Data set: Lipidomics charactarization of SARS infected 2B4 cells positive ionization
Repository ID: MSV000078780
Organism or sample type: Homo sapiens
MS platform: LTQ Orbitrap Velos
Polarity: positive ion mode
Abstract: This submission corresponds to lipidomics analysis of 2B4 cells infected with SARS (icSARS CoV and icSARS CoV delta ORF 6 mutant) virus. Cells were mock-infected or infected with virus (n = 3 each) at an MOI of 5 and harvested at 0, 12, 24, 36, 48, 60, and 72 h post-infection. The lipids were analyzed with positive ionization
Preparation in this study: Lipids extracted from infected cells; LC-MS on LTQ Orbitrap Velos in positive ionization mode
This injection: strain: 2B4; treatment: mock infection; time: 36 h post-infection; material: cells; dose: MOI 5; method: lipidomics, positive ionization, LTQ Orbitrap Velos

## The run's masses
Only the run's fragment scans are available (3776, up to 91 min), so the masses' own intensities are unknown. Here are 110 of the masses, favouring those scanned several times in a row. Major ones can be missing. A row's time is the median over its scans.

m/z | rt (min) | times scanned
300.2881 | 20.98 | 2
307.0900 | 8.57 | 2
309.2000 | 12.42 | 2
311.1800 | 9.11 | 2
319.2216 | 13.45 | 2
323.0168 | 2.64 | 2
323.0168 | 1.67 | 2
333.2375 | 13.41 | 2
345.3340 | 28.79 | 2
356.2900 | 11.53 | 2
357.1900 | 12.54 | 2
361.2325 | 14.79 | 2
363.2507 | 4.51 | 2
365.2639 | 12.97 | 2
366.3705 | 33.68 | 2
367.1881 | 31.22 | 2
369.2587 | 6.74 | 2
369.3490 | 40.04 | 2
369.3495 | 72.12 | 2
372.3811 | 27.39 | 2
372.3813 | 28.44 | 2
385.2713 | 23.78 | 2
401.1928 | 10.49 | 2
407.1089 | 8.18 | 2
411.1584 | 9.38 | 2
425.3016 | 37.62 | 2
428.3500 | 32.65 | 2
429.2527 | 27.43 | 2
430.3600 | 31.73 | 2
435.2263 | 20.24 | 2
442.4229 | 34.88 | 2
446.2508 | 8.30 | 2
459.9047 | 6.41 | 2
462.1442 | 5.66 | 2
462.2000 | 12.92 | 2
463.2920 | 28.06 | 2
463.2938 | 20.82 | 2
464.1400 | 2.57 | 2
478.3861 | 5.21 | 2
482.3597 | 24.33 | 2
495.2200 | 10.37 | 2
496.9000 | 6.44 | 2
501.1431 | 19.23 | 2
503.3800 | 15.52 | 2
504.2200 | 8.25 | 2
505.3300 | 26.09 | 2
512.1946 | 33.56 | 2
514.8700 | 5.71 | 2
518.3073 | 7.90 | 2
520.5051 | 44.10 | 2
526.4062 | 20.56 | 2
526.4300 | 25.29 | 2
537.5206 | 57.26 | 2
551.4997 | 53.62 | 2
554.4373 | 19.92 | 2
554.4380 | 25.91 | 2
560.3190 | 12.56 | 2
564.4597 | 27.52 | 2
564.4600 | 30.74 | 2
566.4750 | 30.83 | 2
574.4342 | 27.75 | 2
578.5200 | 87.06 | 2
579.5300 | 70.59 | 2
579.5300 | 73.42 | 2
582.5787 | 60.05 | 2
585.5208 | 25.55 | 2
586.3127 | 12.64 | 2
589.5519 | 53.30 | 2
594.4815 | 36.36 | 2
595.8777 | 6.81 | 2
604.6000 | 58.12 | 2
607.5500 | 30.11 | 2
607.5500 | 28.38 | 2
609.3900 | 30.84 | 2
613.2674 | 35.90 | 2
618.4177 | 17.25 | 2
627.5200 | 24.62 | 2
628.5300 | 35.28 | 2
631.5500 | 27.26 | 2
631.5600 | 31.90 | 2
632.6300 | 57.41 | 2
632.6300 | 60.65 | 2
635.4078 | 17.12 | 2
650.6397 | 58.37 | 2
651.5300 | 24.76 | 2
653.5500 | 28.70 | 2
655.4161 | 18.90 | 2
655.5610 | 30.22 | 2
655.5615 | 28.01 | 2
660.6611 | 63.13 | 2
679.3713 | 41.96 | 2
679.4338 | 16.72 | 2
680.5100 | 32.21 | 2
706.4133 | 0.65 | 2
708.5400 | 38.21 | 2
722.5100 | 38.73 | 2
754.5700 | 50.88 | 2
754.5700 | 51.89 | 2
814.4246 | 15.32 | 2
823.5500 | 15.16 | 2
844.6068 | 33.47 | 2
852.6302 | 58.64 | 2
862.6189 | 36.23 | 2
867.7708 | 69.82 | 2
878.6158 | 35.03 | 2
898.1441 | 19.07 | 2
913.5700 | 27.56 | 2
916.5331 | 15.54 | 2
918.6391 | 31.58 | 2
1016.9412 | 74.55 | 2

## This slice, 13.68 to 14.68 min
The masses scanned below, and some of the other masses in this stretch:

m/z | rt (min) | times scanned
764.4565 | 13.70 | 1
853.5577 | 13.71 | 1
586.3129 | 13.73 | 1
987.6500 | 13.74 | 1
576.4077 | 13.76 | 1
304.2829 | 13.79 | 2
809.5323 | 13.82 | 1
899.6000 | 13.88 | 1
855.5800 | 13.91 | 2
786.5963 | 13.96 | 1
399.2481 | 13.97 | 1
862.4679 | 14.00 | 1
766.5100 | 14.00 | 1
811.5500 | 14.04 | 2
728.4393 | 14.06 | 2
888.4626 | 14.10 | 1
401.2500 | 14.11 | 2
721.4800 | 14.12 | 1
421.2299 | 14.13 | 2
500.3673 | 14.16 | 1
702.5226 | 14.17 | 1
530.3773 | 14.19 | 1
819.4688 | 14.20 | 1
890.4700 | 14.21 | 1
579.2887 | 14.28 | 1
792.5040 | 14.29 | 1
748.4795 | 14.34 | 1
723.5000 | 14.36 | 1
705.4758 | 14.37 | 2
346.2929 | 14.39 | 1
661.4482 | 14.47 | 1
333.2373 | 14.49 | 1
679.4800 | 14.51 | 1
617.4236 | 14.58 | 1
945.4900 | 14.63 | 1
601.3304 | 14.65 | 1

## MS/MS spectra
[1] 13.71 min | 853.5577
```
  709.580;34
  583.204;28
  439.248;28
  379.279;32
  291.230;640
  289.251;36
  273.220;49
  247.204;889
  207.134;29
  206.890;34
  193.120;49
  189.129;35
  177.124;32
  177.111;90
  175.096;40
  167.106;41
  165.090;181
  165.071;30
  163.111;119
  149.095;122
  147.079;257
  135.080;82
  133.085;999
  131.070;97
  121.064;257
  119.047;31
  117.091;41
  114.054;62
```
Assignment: Low-mass fragments fit 163.111 C11H15O+, 149.095 C10H13O+, 135.080 C9H11O+, 133.085 C6H13O3+, 131.070 C6H11O3+, 121.064 C8H9O+, 114.054 C5H8NO2+.

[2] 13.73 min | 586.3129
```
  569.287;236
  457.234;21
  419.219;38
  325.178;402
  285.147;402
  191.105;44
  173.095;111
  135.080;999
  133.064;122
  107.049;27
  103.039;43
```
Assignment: Tentatively CC(C)(c1ccc(O)cc1)c1ccc(OCC(O)COc2ccc(C(C)(C)c3ccc(OCC4CO4)cc3)cc2)cc1 or a related isomer (C36H40O6, [M+NH4]+). Confidence 0.50. Class: Benzene and substituted derivatives.
Structure candidates for C36H40O6 [M+NH4]+, most likely first:
- CC(C)(c1ccc(O)cc1)c1ccc(OCC(O)COc2ccc(C(C)(C)c3ccc(OCC4CO4)cc3)cc2)cc1 0.22
- CC1(C)c2ccc(cc2)OCC(O)COc2ccc(cc2)C(C)(C)c2ccc(cc2)OCC(O)COc2ccc1cc2 0.22
- not listed 0.56
Peak assignments:
- 569.287 C36H41O6+ (loss of NH3)
- 325.178 C21H25O3+
- 285.147 C18H21O3+
- 191.105 C12H15O2+
- 173.095 C12H13O+
- 135.080 C9H11O+
- 133.064 C9H9O+
- 103.039 C4H7O3+

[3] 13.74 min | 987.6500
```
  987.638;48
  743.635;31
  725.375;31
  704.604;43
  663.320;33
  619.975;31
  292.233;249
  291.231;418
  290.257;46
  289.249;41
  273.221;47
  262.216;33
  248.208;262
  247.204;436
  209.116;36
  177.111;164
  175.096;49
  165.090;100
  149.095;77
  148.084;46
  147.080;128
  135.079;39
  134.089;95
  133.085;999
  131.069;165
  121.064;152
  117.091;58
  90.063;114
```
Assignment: Low-mass fragments fit 165.090 C10H13O2+, 133.085 C6H13O3+, 121.064 C8H9O+, 117.091 C6H13O2+.

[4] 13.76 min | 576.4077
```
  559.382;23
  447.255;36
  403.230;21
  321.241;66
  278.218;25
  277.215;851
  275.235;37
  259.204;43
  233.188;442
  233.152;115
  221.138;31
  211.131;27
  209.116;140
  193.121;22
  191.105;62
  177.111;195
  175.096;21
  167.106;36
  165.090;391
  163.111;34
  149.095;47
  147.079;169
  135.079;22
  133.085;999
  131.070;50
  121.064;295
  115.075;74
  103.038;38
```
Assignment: [M+NH4]+ of C30H54O9; best candidate, uncertain: Anapoe-X-114, CC(C)(C)CC(C)(C)c1ccc(OCCOCCOCCOCCOCCOCCOCCOCCO)cc1. Confidence 0.61. Class: Benzene and substituted derivatives.
Structure candidates for C30H54O9 [M+NH4]+, most likely first:
- Anapoe-X-114, CC(C)(C)CC(C)(C)c1ccc(OCCOCCOCCOCCOCCOCCOCCOCCO)cc1 0.61
- not listed 0.39
Peak assignments:
- 277.215 C18H29O2+
- 259.204 C18H27O+
- 233.188 C16H25O+
- 233.152 C15H21O2+
- 209.116 C12H17O3+
- 191.105 C12H15O2+
- 177.111 C8H17O4+
- 165.090 C10H13O2+
- 149.095 C10H13O+
- 147.079 C10H11O+
- 133.085 C6H13O3+
- 131.070 C6H11O3+
- 121.064 C8H9O+
- 115.075 C6H11O2+

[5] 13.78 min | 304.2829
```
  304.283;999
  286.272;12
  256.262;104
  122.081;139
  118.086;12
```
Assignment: Tentatively N,N-bis(2-hydroxyethyl)tridecan-1-amine oxide, CCCCCCCCCCCCC[N+]([O-])(CCO)CCO or a related isomer (C17H37NO3, [M+H]+). Confidence 0.52. Class: Organonitrogen compounds.
Structure candidates for C17H37NO3 [M+H]+, most likely first:
- N,N-bis(2-hydroxyethyl)tridecan-1-amine oxide, CCCCCCCCCCCCC[N+]([O-])(CCO)CCO 0.39
- not listed 0.61
Peak assignments:
- 304.283 C17H38NO3+ precursor
- 286.272 C17H36NO2+ (loss of H2O)
- 256.262 C16H34NO+ (loss of CH4O2)
- 122.081 C4H12NO3+
- 118.086 C5H12NO2+

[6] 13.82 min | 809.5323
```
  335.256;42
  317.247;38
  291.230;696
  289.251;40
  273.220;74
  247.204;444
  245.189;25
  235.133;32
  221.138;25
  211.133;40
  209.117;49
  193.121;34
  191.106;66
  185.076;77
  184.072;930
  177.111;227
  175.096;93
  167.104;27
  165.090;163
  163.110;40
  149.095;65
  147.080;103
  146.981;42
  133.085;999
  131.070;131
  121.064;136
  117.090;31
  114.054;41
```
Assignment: Low-mass fragments fit 149.095 C10H13O+, 133.085 C6H13O3+, 131.070 C6H11O3+, 121.064 C8H9O+.

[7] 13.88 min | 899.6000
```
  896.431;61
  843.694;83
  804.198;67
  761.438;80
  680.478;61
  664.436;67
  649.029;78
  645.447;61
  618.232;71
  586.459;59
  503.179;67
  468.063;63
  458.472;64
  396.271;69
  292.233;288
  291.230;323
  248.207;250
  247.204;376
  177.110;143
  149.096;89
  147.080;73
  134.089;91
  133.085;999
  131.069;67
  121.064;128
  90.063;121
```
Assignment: Low-mass fragments fit 149.096 C10H13O+, 133.085 C6H13O3+, 121.064 C8H9O+.

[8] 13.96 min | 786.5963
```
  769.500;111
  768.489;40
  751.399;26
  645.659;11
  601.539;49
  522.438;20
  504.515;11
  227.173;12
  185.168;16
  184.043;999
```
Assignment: Best ion formula, uncertain: C44H85NO8P+. Confidence 0.79.

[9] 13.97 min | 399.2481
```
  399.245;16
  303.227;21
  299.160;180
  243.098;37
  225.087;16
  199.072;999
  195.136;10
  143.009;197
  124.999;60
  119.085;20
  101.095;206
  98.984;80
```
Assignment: [M+H]+ of C18H39O7P. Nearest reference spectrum Tri(butoxyethyl)phosphate, CCCCOCCOP(=O)(OCCOCCCC)OCCOCCCC; the fit is partial, so an isomer is as likely. Compound class: Organic acids and derivatives / Organic phosphoric acids and derivatives.
Peak assignments:
- 399.245 C18H40O7P+ precursor
- 299.160 C12H28O6P+
- 243.098 C8H20O6P+
- 225.087 C8H18O5P+
- 199.072 C6H16O5P+
- 143.009 C2H8O5P+
- 124.999 C2H6O4P+
- 101.095 C6H13O+
- 98.984 H4O4P+

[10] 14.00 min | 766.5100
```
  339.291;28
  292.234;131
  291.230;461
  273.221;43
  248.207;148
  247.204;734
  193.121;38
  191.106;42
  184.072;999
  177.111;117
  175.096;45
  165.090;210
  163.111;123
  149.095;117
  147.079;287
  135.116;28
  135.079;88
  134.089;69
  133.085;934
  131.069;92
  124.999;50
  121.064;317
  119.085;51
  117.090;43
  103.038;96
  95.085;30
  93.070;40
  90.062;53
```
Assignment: Low-mass fragments fit 163.111 C11H15O+, 149.095 C10H13O+, 135.079 C9H11O+, 133.085 C6H13O3+, 131.069 C6H11O3+, 121.064 C8H9O+, 119.085 C9H11+, 103.038 C4H7O3+.

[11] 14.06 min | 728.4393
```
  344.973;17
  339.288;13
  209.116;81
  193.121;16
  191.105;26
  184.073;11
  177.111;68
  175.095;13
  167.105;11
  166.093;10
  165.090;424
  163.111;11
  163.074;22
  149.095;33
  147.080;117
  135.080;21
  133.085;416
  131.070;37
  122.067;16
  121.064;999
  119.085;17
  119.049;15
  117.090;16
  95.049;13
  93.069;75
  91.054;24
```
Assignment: [M+NH4]+ of C34H62O15; best candidate, uncertain: OCCOCCOCCOCCOCCOCCOCCOCCOCCOCCOCCOCCOCCOCCOc1ccccc1. Confidence 0.61. Class: Phenol ethers.
Structure candidates for C34H62O15 [M+NH4]+, most likely first:
- OCCOCCOCCOCCOCCOCCOCCOCCOCCOCCOCCOCCOCCOCCOc1ccccc1 0.61
- not listed 0.39
Peak assignments:
- 209.116 C12H17O3+
- 177.111 C8H17O4+
- 165.090 C10H13O2+
- 147.080 C10H11O+
- 133.085 C6H13O3+
- 121.064 C8H9O+
- 93.069 C7H9+

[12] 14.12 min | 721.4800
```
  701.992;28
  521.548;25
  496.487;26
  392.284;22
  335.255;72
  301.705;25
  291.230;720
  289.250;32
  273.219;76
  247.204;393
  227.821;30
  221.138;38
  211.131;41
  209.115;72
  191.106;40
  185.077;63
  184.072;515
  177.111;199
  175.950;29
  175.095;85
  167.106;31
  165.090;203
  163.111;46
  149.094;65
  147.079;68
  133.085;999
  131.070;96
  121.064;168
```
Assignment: Low-mass fragments fit 133.085 C6H13O3+, 131.070 C6H11O3+, 121.064 C8H9O+.

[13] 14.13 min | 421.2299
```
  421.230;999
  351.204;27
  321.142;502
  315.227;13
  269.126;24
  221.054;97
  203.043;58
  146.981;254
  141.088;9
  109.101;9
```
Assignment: Likely formula C18H39O7P ([M+Na]+, ion C18H39NaO7P+). Confidence 1.00. Class: Organic phosphoric acids and derivatives.
Structure candidates for C18H39O7P [M+Na]+, most likely first:
- Tri(butoxyethyl)phosphate, CCCCOCCOP(=O)(OCCOCCCC)OCCOCCCC 0.17
- not listed 0.83
Peak assignments:
- 421.230 C18H39NaO7P+ precursor
- 321.142 C12H27NaO6P+
- 221.054 C6H15NaO5P+
- 203.043 C6H13NaO4P+
- 146.981 C2H5NaO4P+

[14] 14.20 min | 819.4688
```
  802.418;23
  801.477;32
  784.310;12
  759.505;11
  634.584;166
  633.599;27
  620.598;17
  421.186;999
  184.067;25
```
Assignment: Best ion formula, uncertain: C36H78NaO14P2+. Another ion of the same compound would help confirm this. Confidence 0.51.

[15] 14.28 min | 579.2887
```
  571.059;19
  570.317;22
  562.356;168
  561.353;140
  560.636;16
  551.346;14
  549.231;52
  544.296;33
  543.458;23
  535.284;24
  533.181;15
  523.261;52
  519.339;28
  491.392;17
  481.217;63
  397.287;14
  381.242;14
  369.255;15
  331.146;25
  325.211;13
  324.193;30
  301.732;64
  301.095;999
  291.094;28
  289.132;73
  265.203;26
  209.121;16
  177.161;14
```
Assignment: Best ion formula, uncertain: C32H44NaO8+. A better scan would help confirm this.

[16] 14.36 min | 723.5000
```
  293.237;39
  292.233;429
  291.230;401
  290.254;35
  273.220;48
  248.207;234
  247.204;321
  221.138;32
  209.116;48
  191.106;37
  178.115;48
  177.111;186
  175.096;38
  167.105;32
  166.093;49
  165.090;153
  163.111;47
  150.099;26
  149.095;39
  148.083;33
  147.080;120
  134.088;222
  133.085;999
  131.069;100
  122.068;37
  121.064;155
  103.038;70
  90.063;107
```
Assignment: Low-mass fragments fit 133.085 C6H13O3+, 131.069 C6H11O3+, 121.064 C8H9O+, 103.038 C4H7O3+.

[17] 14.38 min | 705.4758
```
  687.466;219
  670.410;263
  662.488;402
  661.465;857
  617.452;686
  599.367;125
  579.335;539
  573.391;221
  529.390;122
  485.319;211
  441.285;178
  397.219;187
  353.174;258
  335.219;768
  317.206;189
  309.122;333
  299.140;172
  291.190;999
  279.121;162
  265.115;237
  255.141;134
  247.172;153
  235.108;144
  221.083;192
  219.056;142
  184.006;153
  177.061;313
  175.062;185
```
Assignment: Best ion formula, uncertain: C37H69O12+. A better scan would help confirm this. Some main peaks are unassigned, so the spectrum may be mixed.

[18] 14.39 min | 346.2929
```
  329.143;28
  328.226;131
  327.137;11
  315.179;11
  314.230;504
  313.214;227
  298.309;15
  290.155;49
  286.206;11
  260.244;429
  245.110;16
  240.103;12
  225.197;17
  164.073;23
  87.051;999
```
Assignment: Best ion formula, uncertain: C19H40NO4+. A better scan would help confirm this. Some main peaks are unassigned, so the spectrum may be mixed.

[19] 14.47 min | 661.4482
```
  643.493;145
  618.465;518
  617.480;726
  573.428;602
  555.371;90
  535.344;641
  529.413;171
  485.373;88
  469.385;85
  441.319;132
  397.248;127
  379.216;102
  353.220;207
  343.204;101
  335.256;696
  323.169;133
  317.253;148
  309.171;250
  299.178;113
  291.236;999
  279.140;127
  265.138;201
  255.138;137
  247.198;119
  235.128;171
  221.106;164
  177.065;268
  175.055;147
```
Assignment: Best ion formula, uncertain: C35H65O11+. A better scan would help confirm this. Some main peaks are unassigned, so the spectrum may be mixed.

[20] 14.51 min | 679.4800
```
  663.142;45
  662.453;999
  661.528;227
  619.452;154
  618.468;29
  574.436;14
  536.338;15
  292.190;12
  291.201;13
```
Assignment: Losses from the precursor: NH3 to 662.453. Tentative formulas, best first: C33H67N4O10+ 0.30.

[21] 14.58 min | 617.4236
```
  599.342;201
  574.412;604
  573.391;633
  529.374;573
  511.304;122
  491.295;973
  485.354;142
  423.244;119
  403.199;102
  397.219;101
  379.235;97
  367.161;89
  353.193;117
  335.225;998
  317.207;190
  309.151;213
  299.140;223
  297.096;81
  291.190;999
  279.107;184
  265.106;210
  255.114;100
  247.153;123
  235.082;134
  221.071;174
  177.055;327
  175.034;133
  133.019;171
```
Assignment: Best ion formula, uncertain: C33H61O10+. A better scan would help confirm this. Some main peaks are unassigned, so the spectrum may be mixed.

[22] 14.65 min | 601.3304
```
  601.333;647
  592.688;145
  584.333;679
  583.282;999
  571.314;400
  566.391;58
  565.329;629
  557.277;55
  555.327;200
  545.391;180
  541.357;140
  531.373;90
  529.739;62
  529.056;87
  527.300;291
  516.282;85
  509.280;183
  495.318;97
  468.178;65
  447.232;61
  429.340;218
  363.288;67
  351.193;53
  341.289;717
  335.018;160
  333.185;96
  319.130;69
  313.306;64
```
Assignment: Composition C27H54O12P+; not identified further. A better scan would help confirm this.

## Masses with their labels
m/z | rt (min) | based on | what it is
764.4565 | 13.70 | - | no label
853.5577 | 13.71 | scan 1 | no label
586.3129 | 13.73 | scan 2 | tentatively CC(C)(c1ccc(O)cc1)c1ccc(OCC(O)COc2ccc(C(C)(C)c3ccc(OCC4CO4)cc3)cc2)cc1 or an isomer, C36H40O6 [M+NH4]+, usually a lab contaminant
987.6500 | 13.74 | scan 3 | no label
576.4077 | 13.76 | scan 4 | tentatively Anapoe-X-114, C30H54O9 [M+NH4]+, usually a lab contaminant
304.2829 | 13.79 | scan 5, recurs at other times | tentatively N,N-bis(2-hydroxyethyl)tridecan-1-amine oxide or an isomer, C17H37NO3 [M+H]+, usually a lab contaminant (perhaps background, or a peak's tail)
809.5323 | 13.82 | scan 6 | no label
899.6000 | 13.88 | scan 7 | no label
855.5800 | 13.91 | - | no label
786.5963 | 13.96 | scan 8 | tentatively C44H85NO8P+
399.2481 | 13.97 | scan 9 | tentatively Tri(butoxyethyl)phosphate or an isomer, C18H39O7P [M+H]+, usually a lab contaminant
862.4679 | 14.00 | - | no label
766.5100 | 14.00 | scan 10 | no label
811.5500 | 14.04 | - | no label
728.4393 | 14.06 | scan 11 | tentatively OCCOCCOCCOCCOCCOCCOCCOCCOCCOCCOCCOCCOCCOCCOc1ccccc1, C34H62O15 [M+NH4]+, usually a lab contaminant
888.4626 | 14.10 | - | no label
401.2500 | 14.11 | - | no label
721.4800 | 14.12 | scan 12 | no label
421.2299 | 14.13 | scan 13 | probably C18H39O7P [M+Na]+
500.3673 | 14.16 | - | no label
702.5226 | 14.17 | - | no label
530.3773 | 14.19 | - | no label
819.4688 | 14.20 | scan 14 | tentatively C36H78NaO14P2+
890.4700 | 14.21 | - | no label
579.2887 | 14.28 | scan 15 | tentatively C32H44NaO8+
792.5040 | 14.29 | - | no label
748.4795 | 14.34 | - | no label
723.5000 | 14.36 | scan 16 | no label
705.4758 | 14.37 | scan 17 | tentatively C37H69O12+ (the spectrum may be mixed)
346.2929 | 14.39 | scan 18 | tentatively C19H40NO4+ (the spectrum may be mixed)
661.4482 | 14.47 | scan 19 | tentatively C35H65O11+ (the spectrum may be mixed)
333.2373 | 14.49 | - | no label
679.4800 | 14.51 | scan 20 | no label
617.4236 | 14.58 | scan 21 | tentatively C33H61O10+ (the spectrum may be mixed)
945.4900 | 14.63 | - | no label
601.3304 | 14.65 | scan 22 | probably C27H54O12P+